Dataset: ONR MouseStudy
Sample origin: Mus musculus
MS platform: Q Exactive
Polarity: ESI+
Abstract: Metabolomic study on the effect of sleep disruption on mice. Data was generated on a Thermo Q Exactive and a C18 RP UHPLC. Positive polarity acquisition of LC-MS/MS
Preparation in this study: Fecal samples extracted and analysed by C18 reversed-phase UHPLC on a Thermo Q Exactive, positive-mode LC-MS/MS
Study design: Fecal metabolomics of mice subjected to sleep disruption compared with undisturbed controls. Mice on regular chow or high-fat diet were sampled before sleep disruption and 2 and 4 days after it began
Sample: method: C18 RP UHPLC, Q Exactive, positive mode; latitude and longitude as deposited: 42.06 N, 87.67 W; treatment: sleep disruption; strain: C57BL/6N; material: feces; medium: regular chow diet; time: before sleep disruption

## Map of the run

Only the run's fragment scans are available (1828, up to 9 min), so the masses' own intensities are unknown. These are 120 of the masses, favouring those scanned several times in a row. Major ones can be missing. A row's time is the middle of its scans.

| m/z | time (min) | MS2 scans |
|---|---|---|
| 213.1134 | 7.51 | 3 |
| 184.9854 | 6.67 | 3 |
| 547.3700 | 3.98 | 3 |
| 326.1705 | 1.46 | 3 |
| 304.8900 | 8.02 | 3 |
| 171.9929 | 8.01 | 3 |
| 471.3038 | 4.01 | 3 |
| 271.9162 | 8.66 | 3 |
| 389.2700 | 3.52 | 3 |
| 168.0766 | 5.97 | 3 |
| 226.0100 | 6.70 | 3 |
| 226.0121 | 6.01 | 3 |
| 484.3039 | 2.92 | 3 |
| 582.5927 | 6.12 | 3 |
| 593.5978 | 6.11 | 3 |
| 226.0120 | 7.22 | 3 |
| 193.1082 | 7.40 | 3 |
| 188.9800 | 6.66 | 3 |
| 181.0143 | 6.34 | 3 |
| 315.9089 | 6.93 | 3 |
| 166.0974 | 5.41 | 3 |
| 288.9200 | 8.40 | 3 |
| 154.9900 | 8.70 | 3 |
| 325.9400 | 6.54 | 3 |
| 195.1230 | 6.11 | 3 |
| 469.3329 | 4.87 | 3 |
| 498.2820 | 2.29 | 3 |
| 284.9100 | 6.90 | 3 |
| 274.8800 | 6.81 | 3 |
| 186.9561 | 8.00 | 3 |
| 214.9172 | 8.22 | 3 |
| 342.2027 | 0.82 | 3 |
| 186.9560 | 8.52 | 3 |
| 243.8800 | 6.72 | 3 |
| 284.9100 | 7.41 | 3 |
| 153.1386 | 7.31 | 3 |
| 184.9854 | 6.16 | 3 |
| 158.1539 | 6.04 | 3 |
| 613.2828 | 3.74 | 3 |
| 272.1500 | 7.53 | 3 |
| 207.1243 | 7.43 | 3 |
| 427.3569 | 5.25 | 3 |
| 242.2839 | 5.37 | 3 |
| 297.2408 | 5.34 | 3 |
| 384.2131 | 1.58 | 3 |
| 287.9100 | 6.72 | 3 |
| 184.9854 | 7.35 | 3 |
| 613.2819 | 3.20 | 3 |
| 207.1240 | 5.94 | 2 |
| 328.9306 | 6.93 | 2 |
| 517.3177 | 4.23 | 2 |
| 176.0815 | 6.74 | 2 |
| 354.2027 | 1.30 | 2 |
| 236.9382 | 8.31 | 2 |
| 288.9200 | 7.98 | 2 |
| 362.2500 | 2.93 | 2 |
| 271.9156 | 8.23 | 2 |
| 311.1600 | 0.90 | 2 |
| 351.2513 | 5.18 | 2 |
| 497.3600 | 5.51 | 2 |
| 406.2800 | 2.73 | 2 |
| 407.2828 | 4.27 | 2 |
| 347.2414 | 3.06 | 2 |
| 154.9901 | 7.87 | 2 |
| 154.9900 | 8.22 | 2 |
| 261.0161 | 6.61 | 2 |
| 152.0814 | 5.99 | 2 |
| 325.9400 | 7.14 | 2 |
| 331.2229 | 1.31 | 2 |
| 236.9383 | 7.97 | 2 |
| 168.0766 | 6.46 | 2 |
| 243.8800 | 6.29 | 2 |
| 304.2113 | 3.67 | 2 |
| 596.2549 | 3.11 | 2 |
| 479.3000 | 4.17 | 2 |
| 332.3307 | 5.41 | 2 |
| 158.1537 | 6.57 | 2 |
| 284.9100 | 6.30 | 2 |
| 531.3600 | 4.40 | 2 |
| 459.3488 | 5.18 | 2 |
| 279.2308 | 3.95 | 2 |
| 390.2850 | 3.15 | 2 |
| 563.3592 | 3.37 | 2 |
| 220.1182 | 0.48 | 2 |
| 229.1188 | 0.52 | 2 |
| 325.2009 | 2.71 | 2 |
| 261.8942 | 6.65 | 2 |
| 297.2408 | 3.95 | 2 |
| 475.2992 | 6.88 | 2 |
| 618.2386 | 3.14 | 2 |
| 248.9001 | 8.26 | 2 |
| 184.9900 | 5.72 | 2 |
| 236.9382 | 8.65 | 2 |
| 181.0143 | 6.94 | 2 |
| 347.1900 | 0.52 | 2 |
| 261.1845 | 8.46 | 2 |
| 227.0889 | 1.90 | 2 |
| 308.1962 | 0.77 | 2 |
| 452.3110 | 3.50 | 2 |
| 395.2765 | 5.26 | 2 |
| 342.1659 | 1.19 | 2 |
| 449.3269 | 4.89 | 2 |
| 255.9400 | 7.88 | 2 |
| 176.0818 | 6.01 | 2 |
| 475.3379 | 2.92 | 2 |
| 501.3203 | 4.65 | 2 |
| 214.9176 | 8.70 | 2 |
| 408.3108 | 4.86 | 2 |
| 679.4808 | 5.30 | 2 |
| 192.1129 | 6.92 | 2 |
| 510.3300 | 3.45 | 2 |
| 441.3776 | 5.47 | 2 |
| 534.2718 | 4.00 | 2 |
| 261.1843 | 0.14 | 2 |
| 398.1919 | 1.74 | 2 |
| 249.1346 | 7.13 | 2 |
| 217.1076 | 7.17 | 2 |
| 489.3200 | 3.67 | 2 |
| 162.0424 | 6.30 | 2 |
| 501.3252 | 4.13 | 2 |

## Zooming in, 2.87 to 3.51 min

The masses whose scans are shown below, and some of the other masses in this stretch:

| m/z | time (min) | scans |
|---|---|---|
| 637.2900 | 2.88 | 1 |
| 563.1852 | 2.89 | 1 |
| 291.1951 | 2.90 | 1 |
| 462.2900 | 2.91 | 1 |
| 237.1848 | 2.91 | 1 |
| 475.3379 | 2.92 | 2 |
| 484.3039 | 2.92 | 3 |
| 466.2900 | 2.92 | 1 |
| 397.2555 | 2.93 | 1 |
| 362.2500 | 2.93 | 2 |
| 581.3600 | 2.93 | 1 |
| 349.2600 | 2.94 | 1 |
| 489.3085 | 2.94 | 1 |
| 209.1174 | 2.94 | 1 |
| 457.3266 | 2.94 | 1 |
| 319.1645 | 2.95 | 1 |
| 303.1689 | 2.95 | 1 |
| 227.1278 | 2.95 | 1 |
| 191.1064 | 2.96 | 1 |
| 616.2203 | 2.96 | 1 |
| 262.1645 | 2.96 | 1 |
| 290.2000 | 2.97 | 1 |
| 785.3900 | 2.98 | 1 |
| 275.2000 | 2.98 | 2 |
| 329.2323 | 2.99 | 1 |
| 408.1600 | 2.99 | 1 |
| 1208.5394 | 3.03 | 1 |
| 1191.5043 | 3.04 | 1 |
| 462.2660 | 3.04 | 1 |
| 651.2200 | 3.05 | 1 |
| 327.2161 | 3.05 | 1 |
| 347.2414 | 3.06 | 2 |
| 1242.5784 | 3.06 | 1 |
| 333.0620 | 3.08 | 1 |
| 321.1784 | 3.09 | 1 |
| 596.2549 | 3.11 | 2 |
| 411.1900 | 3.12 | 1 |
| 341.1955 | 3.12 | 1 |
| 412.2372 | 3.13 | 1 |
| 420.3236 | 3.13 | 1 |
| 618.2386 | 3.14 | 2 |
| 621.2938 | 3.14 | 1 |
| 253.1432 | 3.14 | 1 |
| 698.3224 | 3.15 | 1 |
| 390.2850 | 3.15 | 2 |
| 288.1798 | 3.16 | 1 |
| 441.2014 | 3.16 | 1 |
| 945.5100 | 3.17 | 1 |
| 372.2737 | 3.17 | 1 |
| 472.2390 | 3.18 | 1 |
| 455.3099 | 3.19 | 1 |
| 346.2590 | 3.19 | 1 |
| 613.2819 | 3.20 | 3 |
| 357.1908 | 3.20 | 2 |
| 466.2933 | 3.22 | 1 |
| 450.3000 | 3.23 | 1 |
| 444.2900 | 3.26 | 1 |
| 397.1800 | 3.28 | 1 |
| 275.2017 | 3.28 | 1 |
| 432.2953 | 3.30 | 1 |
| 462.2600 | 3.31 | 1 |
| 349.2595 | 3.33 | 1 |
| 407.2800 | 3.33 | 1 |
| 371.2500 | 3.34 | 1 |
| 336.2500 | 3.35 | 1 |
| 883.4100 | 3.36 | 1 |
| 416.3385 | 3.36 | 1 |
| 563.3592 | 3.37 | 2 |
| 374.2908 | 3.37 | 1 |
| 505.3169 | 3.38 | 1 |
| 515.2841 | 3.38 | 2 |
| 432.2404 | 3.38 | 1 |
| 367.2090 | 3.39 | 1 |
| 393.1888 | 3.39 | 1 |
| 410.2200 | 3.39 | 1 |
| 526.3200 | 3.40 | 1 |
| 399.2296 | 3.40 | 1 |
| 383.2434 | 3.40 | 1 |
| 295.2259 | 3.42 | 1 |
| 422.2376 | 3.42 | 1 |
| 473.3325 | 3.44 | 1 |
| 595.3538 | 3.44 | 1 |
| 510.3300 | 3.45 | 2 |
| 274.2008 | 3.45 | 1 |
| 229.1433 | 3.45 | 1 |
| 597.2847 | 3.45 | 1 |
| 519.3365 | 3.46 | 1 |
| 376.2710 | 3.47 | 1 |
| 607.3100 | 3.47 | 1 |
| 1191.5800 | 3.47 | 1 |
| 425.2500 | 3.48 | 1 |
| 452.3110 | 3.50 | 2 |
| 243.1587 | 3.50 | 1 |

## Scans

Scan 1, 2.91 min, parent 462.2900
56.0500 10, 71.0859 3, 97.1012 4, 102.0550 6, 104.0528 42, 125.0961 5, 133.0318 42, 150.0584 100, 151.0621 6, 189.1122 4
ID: Ion formula probably C23H44NO6S+.
Peak assignments: 56.0500 C3H6N+; 97.1012 C7H13+; 102.0550 C4H8NO2+; 104.0528 C4H10NS+; 125.0961 C8H13O+; 133.0318 C5H9O2S+; 150.0584 C5H12NO2S+; 189.1122 C9H17O4+

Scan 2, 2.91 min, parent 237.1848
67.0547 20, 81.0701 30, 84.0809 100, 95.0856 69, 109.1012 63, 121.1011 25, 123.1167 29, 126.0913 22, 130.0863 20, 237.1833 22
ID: Fragments with one fitting formula: 123.1167 C9H15+, 109.1012 C8H13+, 95.0856 C7H11+, 81.0701 C6H9+, 67.0547 C5H7+.

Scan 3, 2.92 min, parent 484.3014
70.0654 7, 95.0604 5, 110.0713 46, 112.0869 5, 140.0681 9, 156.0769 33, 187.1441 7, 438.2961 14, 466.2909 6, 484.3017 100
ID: Ion formula probably C24H42N3O7+. Likely class: Carboxylic acids and derivatives. This scan alone may not settle the call.
Peak assignments: 70.0654 C4H8N+; 95.0604 C5H7N2+; 110.0713 C5H8N3+; 112.0869 C5H10N3+; 156.0769 C6H10N3O2+; 187.1441 C9H19N2O2+; 438.2961 C23H40N3O5+ loss of CH2O2; 466.2909 C24H40N3O6+ loss of H2O; 484.3017 precursor

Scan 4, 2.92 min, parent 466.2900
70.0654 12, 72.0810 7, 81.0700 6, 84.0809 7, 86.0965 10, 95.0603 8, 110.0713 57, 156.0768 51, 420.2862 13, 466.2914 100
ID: Ion formula probably C24H40N3O6+.
Peak assignments: 70.0654 C4H8N+; 72.0810 C4H10N+; 81.0700 C6H9+; 84.0809 C5H10N+; 86.0965 C5H12N+; 95.0603 C5H7N2+; 110.0713 C5H8N3+; 156.0768 C6H10N3O2+; 420.2862 C23H38N3O4+ loss of CH2O2; 466.2914 precursor

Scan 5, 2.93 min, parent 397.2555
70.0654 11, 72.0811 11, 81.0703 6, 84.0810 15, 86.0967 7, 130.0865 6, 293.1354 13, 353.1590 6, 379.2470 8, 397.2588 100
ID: Ion formula probably C18H33N6O4+. This spectrum alone may not be enough to confirm it.
Peak assignments: 70.0654 C4H8N+; 72.0811 C4H10N+; 81.0703 C6H9+; 84.0810 C5H10N+; 86.0967 C5H12N+; 130.0865 C6H12NO2+; 293.1354 C14H19N3O4+•; 379.2470 C18H31N6O3+ loss of H2O; 397.2588 precursor

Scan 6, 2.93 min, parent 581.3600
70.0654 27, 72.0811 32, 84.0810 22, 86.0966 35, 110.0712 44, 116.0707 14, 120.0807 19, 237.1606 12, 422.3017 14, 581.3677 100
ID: Fragments with one fitting formula: 120.0807 C8H10N+, 116.0707 C5H10NO2+, 86.0966 C5H12N+, 84.0810 C5H10N+, 72.0811 C4H10N+, 70.0654 C4H8N+.

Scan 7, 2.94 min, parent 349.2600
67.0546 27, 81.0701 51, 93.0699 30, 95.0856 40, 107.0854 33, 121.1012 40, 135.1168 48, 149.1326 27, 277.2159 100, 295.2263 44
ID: Candidate ion formulas, none certain: C19H33N4O2+, score 0.15. Fragments with one fitting formula: 149.1326 C11H17+, 135.1168 C10H15+, 107.0854 C8H11+, 95.0856 C7H11+, 93.0699 C7H9+, 81.0701 C6H9+, 67.0546 C5H7+.

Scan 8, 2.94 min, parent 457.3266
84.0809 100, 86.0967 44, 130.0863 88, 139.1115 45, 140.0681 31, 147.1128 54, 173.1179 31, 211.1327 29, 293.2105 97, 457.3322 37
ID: Ion formula probably C24H45N2O6+.
Peak assignments: 84.0809 C5H10N+; 86.0967 C5H12N+; 130.0863 C6H12NO2+; 139.1115 C9H15O+; 147.1128 C6H15N2O2+; 173.1179 C9H17O3+; 211.1327 C12H19O3+; 293.2105 C18H29O3+ loss of C6H16N2O3; 457.3322 precursor

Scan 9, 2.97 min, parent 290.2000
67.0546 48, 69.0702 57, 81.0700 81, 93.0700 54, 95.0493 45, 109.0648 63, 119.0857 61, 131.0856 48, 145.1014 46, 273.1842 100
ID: Fragments with one fitting formula: 81.0700 C6H9+, 69.0702 C5H9+, 67.0546 C5H7+.

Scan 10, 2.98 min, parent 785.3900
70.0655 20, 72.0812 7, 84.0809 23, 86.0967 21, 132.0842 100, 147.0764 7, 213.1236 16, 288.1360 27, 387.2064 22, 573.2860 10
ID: Fragments with one fitting formula: 86.0967 C5H12N+, 84.0809 C5H10N+, 72.0812 C4H10N+, 70.0655 C4H8N+.

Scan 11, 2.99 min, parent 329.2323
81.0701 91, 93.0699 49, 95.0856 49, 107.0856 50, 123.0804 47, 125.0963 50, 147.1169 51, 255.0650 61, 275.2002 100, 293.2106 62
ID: Mass differences fit 2 H2O to 293.2106, 3 H2O to 275.2002. Fragments with one fitting formula: 107.0856 C8H11+, 95.0856 C7H11+, 93.0699 C7H9+, 81.0701 C6H9+.

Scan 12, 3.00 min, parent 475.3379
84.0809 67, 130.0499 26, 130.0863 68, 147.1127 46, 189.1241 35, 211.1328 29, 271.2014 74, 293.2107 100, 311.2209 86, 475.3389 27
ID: Ion formula probably C24H47N2O7+.
Peak assignments: 84.0809 C5H10N+; 130.0499 C5H8NO3+; 130.0863 C6H12NO2+; 147.1127 C6H15N2O2+; 189.1241 C8H17N2O3+; 211.1328 C12H19O3+; 271.2014 C14H27N2O3+; 311.2209 C18H31O4+ loss of C6H16N2O3; 475.3389 precursor

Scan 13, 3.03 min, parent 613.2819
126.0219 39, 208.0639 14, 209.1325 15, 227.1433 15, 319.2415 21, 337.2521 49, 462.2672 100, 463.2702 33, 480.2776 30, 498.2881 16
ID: Tentatively 3-Sulfocholyltaurine, CC(CCC(=O)NCCS(=O)(=O)O)C1CCC2C3C(O)CC4CC(OS(=O)(=O)O)CCC4(C)C3CC(O)C12C or a related isomer (C26H45NO10S2, [M+NH4]+). Likely class: Steroids and steroid derivatives.
Possible structures for C26H45NO10S2 [M+NH4]+ (probability): 3-Sulfocholyltaurine, CC(CCC(=O)NCCS(=O)(=O)O)C1CCC2C3C(O)CC4CC(OS(=O)(=O)O)CCC4(C)C3CC(O)C12C (0.28); CC(CCC(=O)NCCS(=O)(=O)O)C1CCC2C3C(OS(=O)(=O)O)CC4CC(O)CCC4(C)C3CC(O)C12C (0.14); CC(CCC(=O)NCCS(=O)(=O)O)C1CCC2C3C(O)CC4CC(O)CCC4(C)C3CC(OS(=O)(=O)O)C12C (in silico) (0.03); none of these (0.55)
Peak assignments: 126.0219 C2H8NO3S+; 208.0639 C7H14NO4S+; 227.1433 C16H19O+; 462.2672 C22H40NO9+ loss of C4H9NOS2; 480.2776 C22H42NO10+ loss of C4H7NS2; 498.2881 C23H48NO6S2+ loss of C3HNO4

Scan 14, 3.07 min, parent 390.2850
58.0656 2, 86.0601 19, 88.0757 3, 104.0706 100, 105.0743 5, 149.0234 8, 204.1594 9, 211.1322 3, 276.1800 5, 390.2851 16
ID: Ion formula probably C20H40NO6+. This scan alone may not settle the call.
Peak assignments: 86.0601 C4H8NO+; 104.0706 C4H10NO2+; 149.0234 C8H5O3+; 204.1594 C10H22NO3+ loss of C10H18O3; 276.1800 C13H26NO5+ loss of C7H14O; 390.2851 precursor

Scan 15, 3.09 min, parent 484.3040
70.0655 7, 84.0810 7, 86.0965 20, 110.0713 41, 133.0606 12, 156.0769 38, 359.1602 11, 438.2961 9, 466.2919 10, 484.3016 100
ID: C24H42N3O7+; most likely C24H41N3O7 as [M+H]+. No structure assigned. This scan alone may not settle the call.
Peak assignments: 70.0655 C4H8N+; 84.0810 C5H10N+; 86.0965 C5H12N+; 110.0713 C5H8N3+; 133.0606 C4H9N2O3+; 156.0769 C6H10N3O2+; 438.2961 C23H40N3O5+ loss of CH2O2; 466.2919 C24H40N3O6+ loss of H2O; 484.3016 precursor

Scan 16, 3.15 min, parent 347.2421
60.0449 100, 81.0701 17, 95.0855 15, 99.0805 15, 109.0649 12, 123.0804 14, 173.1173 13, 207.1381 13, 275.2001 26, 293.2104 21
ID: Ion formula probably C18H35O6+.
Peak assignments: 81.0701 C6H9+; 95.0855 C7H11+; 99.0805 C6H11O+; 109.0649 C7H9O+; 123.0804 C8H11O+; 173.1173 C9H17O3+ loss of C9H18O3; 275.2001 C18H27O2+; 293.2104 C18H29O3+ loss of 3 H2O

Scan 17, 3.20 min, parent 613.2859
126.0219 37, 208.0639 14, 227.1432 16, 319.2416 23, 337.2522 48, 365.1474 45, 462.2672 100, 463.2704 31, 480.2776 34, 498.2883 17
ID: C26H49N2O10S2+; most likely C26H45NO10S2 as [M+NH4]+. No structure assigned. This scan alone may not settle the call.
Possible structures for C26H45NO10S2 [M+NH4]+ (probability): 3-Sulfocholyltaurine, CC(CCC(=O)NCCS(=O)(=O)O)C1CCC2C3C(O)CC4CC(OS(=O)(=O)O)CCC4(C)C3CC(O)C12C (0.20); CC(CCC(=O)NCCS(=O)(=O)O)C1CCC2C3C(OS(=O)(=O)O)CC4CC(O)CCC4(C)C3CC(O)C12C (0.10); none of these (0.70)
Peak assignments: 126.0219 C2H8NO3S+; 208.0639 C7H14NO4S+; 227.1432 C16H19O+; 365.1474 C16H29O5S2+; 462.2672 C22H40NO9+ loss of C4H9NOS2; 480.2776 C22H42NO10+ loss of C4H7NS2; 498.2883 C23H48NO6S2+ loss of C3HNO4

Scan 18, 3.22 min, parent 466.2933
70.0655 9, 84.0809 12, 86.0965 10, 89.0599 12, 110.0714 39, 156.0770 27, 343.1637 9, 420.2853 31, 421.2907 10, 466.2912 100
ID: Ion formula probably C24H40N3O6+.
Peak assignments: 70.0655 C4H8N+; 84.0809 C5H10N+; 86.0965 C5H12N+; 110.0714 C5H8N3+; 156.0770 C6H10N3O2+; 420.2853 C23H38N3O4+ loss of CH2O2; 466.2912 precursor

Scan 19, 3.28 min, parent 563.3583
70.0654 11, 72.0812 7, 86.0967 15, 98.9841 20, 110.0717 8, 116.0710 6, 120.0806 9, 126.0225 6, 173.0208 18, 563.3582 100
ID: Fragments with one fitting formula: 120.0806 C8H10N+, 116.0710 C5H10NO2+, 86.0967 C5H12N+, 72.0812 C4H10N+, 70.0654 C4H8N+.

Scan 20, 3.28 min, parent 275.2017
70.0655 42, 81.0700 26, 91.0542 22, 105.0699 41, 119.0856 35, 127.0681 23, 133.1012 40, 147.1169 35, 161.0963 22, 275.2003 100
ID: Fragments with one fitting formula: 147.1169 C11H15+, 133.1012 C10H13+, 119.0856 C9H11+, 105.0699 C8H9+, 91.0542 C7H7+, 81.0700 C6H9+, 70.0655 C4H8N+.

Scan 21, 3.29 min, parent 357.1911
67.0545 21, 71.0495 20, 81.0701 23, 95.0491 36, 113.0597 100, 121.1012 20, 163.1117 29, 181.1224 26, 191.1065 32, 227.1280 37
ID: Candidate ion formulas, none certain: C19H25N4O3+, score 0.23. Fragments with one fitting formula: 81.0701 C6H9+, 67.0545 C5H7+.

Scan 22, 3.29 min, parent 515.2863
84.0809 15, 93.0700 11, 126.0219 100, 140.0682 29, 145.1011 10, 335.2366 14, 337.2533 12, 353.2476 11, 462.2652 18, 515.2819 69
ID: Ion formula probably C26H44NO7S+. What was isolated is the M+1 isotope of that ion.

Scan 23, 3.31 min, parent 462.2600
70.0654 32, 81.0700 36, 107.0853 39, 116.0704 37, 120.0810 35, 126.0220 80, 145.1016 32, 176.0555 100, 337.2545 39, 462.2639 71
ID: Fragments with one fitting formula: 145.1016 C11H13+, 120.0810 C8H10N+, 116.0704 C5H10NO2+, 107.0853 C8H11+, 81.0700 C6H9+, 70.0654 C4H8N+.

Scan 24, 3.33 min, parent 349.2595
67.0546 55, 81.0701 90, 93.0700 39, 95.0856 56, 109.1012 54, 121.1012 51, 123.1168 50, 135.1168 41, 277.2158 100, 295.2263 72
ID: Candidate ion formulas, none certain: C19H33N4O2+, score 0.14. Fragments with one fitting formula: 135.1168 C10H15+, 123.1168 C9H15+, 109.1012 C8H13+, 95.0856 C7H11+, 93.0700 C7H9+, 81.0701 C6H9+, 67.0546 C5H7+.

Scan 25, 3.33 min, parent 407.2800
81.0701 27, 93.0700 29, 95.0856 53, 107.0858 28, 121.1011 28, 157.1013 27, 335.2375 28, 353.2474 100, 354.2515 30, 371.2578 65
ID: Mass differences fit 2 H2O to 371.2578, 3 H2O to 353.2474. Fragments with one fitting formula: 157.1013 C12H13+, 107.0858 C8H11+, 95.0856 C7H11+, 93.0700 C7H9+, 81.0701 C6H9+.

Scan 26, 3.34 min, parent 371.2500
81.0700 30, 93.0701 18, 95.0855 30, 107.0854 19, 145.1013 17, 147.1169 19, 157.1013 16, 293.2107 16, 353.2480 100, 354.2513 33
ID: Fragments with one fitting formula: 157.1013 C12H13+, 147.1169 C11H15+, 145.1013 C11H13+, 107.0854 C8H11+, 95.0855 C7H11+, 93.0701 C7H9+, 81.0700 C6H9+.

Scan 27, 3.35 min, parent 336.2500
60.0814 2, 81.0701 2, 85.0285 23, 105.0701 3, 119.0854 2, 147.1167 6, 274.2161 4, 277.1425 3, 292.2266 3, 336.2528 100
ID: Ion formula probably C20H34NO3+.
Peak assignments: 60.0814 C3H10N+; 81.0701 C6H9+; 85.0285 C4H5O2+; 105.0701 C8H9+; 119.0854 C9H11+; 147.1167 C11H15+ loss of C9H19NO3; 274.2161 C18H28NO+ loss of C2H6O2; 292.2266 C18H30NO2+ loss of C2H4O; 336.2528 precursor

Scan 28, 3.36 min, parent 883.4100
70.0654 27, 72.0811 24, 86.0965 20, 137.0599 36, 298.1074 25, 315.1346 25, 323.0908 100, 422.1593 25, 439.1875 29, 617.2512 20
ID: Fragments with one fitting formula: 86.0965 C5H12N+, 72.0811 C4H10N+, 70.0654 C4H8N+.

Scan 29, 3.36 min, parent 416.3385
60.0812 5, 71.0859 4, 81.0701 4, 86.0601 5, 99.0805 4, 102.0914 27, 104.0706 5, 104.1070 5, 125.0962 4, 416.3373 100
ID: Ion formula probably C23H46NO5+. This scan alone may not settle the call.
Peak assignments: 60.0812 C3H10N+; 71.0859 C5H11+; 81.0701 C6H9+; 86.0601 C4H8NO+; 99.0805 C6H11O+; 102.0914 C5H12NO+; 104.0706 C4H10NO2+; 104.1070 C5H14NO+; 125.0962 C8H13O+; 416.3373 precursor

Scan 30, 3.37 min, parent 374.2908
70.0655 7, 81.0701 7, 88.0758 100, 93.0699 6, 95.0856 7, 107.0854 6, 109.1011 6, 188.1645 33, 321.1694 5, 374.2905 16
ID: Ion formula probably C20H40NO5+. This scan alone may not settle the call.
Peak assignments: 70.0655 C4H8N+; 81.0701 C6H9+; 88.0758 C4H10NO+; 93.0699 C7H9+; 95.0856 C7H11+; 107.0854 C8H11+; 109.1011 C8H13+; 188.1645 C10H22NO2+ loss of C10H18O3; 374.2905 precursor

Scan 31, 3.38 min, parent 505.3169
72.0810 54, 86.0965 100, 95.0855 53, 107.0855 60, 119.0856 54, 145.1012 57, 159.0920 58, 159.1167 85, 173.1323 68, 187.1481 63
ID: Candidate ion formulas, none certain: C30H41N4O3+, score 0.23. Fragments with one fitting formula: 173.1323 C13H17+, 159.1167 C12H15+, 145.1012 C11H13+, 119.0856 C9H11+, 107.0855 C8H11+, 95.0855 C7H11+, 86.0965 C5H12N+, 72.0810 C4H10N+.

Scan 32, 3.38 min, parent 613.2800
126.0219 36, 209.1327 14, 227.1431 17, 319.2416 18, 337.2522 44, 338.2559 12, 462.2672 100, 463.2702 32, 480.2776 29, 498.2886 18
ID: Tentatively 3-Sulfocholyltaurine, CC(CCC(=O)NCCS(=O)(=O)O)C1CCC2C3C(O)CC4CC(OS(=O)(=O)O)CCC4(C)C3CC(O)C12C or a related isomer (C26H45NO10S2, [M+NH4]+). Likely class: Steroids and steroid derivatives.
Possible structures for C26H45NO10S2 [M+NH4]+ (probability): 3-Sulfocholyltaurine, CC(CCC(=O)NCCS(=O)(=O)O)C1CCC2C3C(O)CC4CC(OS(=O)(=O)O)CCC4(C)C3CC(O)C12C (0.28); CC(CCC(=O)NCCS(=O)(=O)O)C1CCC2C3C(OS(=O)(=O)O)CC4CC(O)CCC4(C)C3CC(O)C12C (0.14); CC(CCC(=O)NCCS(=O)(=O)O)C1CCC2C3C(O)CC4CC(O)CCC4(C)C3CC(OS(=O)(=O)O)C12C (in silico) (0.03); none of these (0.55)
Peak assignments: 126.0219 C2H8NO3S+; 227.1431 C16H19O+; 462.2672 C22H40NO9+ loss of C4H9NOS2; 480.2776 C22H42NO10+ loss of C4H7NS2; 498.2886 C23H48NO6S2+ loss of C3HNO4

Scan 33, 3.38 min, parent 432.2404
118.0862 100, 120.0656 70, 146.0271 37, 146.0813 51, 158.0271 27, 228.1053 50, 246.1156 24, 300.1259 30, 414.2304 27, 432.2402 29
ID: Ion formula probably C21H38NO6S+. This scan alone may not settle the call.
Peak assignments: 118.0862 C5H12NO2+; 120.0656 C4H10NO3+; 146.0271 C5H8NO2S+; 146.0813 C6H12NO3+; 158.0271 C6H8NO2S+; 228.1053 C11H18NO2S+; 246.1156 C11H20NO3S+ loss of C10H18O3; 300.1259 C14H22NO4S+ loss of C7H16O2; 414.2304 C21H36NO5S+ loss of H2O; 432.2402 precursor

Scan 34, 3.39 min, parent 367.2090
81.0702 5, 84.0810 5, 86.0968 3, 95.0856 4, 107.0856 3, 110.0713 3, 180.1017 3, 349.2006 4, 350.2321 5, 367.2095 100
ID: Mass differences fit H2O to 349.2006. Fragments with one fitting formula: 107.0856 C8H11+, 95.0856 C7H11+, 86.0968 C5H12N+, 84.0810 C5H10N+, 81.0702 C6H9+.

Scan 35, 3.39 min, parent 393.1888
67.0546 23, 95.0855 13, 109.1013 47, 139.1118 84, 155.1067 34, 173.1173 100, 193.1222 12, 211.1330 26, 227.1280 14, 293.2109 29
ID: Ion formula probably C19H30NaO7+. Another ion of the same compound would help confirm this.
Peak assignments: 67.0546 C5H7+; 95.0855 C7H11+; 109.1013 C8H13+; 139.1118 C9H15O+; 155.1067 C9H15O2+; 173.1173 C9H17O3+; 193.1222 C12H17O2+; 211.1330 C12H19O3+ loss of C7H11NaO4; 227.1280 C12H19O4+ loss of C7H11NaO3

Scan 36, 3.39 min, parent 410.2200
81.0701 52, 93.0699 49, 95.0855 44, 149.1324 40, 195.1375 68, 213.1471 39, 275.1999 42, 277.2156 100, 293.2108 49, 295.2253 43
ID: Fragments with one fitting formula: 149.1324 C11H17+, 95.0855 C7H11+, 93.0699 C7H9+, 81.0701 C6H9+.

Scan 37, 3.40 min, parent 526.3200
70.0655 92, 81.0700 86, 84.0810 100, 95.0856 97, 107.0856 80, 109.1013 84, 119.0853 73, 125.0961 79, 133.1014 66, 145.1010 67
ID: Fragments with one fitting formula: 145.1010 C11H13+, 133.1014 C10H13+, 119.0853 C9H11+, 109.1013 C8H13+, 107.0856 C8H11+, 95.0856 C7H11+, 84.0810 C5H10N+, 81.0700 C6H9+, 70.0655 C4H8N+.

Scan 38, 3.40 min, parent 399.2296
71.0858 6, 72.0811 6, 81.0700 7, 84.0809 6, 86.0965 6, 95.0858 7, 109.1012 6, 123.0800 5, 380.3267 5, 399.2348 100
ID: Fragments with one fitting formula: 109.1012 C8H13+, 95.0858 C7H11+, 86.0965 C5H12N+, 84.0809 C5H10N+, 81.0700 C6H9+, 72.0811 C4H10N+, 71.0858 C5H11+.

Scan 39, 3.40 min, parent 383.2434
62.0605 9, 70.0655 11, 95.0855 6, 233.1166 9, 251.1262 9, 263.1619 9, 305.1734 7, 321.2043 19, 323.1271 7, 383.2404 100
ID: Fragments with one fitting formula: 95.0855 C7H11+, 70.0655 C4H8N+, 62.0605 C2H8NO+.

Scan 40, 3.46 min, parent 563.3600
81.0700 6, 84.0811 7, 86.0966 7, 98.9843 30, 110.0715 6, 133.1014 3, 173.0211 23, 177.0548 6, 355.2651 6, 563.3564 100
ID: Fragments with one fitting formula: 133.1014 C10H13+, 86.0966 C5H12N+, 84.0811 C5H10N+, 81.0700 C6H9+.

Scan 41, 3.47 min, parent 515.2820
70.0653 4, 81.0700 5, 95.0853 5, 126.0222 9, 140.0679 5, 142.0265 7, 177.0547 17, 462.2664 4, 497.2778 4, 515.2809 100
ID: Fragments with one fitting formula: 95.0853 C7H11+, 81.0700 C6H9+, 70.0653 C4H8N+.

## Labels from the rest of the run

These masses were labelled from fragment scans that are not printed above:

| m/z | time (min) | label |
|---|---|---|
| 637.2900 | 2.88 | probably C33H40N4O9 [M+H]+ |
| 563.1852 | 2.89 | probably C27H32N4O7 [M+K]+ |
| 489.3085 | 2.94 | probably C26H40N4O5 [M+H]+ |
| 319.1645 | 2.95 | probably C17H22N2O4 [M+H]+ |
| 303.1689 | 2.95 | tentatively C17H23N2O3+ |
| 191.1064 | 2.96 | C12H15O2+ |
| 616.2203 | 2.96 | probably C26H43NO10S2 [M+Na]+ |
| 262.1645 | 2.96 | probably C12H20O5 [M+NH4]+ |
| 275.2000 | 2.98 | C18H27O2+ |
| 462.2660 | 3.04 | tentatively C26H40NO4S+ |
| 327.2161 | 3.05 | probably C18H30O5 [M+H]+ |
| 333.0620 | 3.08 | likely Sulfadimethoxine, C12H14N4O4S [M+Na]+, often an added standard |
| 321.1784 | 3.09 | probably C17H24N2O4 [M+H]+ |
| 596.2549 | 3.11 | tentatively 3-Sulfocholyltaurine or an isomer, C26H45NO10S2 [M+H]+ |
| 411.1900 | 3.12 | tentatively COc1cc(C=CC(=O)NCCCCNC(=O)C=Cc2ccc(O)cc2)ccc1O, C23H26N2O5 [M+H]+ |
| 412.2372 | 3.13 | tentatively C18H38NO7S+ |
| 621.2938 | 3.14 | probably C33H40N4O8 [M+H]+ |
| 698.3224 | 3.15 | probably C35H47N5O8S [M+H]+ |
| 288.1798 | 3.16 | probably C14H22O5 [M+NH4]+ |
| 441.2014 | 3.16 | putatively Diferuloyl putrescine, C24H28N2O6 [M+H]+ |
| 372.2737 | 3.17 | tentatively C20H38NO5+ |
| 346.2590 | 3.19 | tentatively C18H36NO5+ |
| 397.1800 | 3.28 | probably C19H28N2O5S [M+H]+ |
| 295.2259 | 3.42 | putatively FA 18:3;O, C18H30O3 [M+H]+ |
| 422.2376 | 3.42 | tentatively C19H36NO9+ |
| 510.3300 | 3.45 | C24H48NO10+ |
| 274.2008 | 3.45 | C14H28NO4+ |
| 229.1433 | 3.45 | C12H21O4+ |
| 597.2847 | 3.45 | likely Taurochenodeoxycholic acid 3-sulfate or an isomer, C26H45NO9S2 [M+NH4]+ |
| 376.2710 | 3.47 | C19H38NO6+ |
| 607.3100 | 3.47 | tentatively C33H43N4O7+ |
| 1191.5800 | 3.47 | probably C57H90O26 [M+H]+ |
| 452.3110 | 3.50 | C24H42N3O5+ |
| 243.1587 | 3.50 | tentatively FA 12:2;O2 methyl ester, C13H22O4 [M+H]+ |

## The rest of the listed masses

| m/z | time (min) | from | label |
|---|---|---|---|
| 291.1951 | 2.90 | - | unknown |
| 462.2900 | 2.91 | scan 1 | tentatively C23H44NO6S+ |
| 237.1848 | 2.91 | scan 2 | unknown |
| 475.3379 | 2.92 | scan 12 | tentatively C24H47N2O7+ |
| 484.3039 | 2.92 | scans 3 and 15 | probably C24H41N3O7 [M+H]+ |
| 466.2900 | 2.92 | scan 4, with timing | probably [M+H-H2O]+ of the molecule that gives 484.3039 (C24H41N3O7) |
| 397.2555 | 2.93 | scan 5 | tentatively C18H33N6O4+ |
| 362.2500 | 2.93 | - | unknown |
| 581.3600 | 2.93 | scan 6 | unknown |
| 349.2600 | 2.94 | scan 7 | unknown |
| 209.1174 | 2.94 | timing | probably [M+H-2H2O]+ of the molecule that gives 262.1645 (C12H20O5) |
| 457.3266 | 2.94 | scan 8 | tentatively C24H45N2O6+ |
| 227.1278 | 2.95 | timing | probably [M+H-H2O]+ of the molecule that gives 262.1645 (C12H20O5) |
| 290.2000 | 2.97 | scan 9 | unknown |
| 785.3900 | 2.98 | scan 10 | unknown |
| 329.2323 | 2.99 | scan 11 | unknown |
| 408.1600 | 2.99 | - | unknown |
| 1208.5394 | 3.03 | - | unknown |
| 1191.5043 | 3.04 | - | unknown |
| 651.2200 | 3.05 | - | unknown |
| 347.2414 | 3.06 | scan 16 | tentatively C18H35O6+ |
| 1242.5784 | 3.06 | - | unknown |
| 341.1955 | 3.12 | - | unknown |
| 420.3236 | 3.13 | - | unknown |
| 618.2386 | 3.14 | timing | probably [M+Na]+ of the molecule that gives 613.2819 (tentatively 3-Sulfocholyltaurine or an isomer) |
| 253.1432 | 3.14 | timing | probably [M+H-H2O]+ of the molecule that gives 288.1798 (C14H22O5) |
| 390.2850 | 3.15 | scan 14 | tentatively C20H40NO6+ |
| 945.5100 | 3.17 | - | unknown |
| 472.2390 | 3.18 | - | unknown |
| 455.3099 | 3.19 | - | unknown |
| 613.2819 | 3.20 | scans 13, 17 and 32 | tentatively 3-Sulfocholyltaurine or an isomer, C26H45NO10S2 [M+NH4]+ |
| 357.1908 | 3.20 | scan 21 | unknown |
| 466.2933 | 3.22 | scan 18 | tentatively C24H40N3O6+ |
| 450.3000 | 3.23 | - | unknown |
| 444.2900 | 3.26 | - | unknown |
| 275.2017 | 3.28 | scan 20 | unknown |
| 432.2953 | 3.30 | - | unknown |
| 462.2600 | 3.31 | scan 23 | unknown |
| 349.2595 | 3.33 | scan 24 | unknown |
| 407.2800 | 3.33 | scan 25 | unknown |
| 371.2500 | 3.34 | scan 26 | unknown |
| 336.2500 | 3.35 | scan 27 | tentatively C20H34NO3+ |
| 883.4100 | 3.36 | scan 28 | unknown |
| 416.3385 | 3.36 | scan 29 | tentatively C23H46NO5+ |
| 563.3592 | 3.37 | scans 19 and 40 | unknown |
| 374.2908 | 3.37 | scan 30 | tentatively C20H40NO5+ |
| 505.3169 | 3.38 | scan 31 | unknown |
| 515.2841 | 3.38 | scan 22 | perhaps an isotope peak of C26H44NO7S+ |
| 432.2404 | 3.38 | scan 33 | tentatively C21H38NO6S+ |
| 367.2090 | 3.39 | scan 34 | unknown |
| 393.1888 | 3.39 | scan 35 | tentatively C19H30NaO7+ |
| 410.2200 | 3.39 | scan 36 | unknown |
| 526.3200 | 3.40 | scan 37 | unknown |
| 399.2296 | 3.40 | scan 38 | unknown |
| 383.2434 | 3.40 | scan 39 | unknown |
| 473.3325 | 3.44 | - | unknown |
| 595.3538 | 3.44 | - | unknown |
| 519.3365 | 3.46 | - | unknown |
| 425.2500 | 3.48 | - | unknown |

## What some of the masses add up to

- At 2.92 min, 2 masses probably come from one molecule, C24H41N3O7: 484.3039 [M+H]+ and 466.2900 [M+H-H2O]+.
- At 2.96 min, 3 masses probably come from one molecule, C12H20O5: 262.1645 [M+NH4]+, 227.1278 [M+H-H2O]+ and 209.1174 [M+H-2H2O]+.
- At 3.16 min, 2 masses probably come from one molecule, C14H22O5: 288.1798 [M+NH4]+ and 253.1432 [M+H-H2O]+.
- At 3.20 min, 2 masses probably come from one molecule, tentatively 3-Sulfocholyltaurine or an isomer (C26H45NO10S2): 613.2819 [M+NH4]+ and 618.2386 [M+Na]+.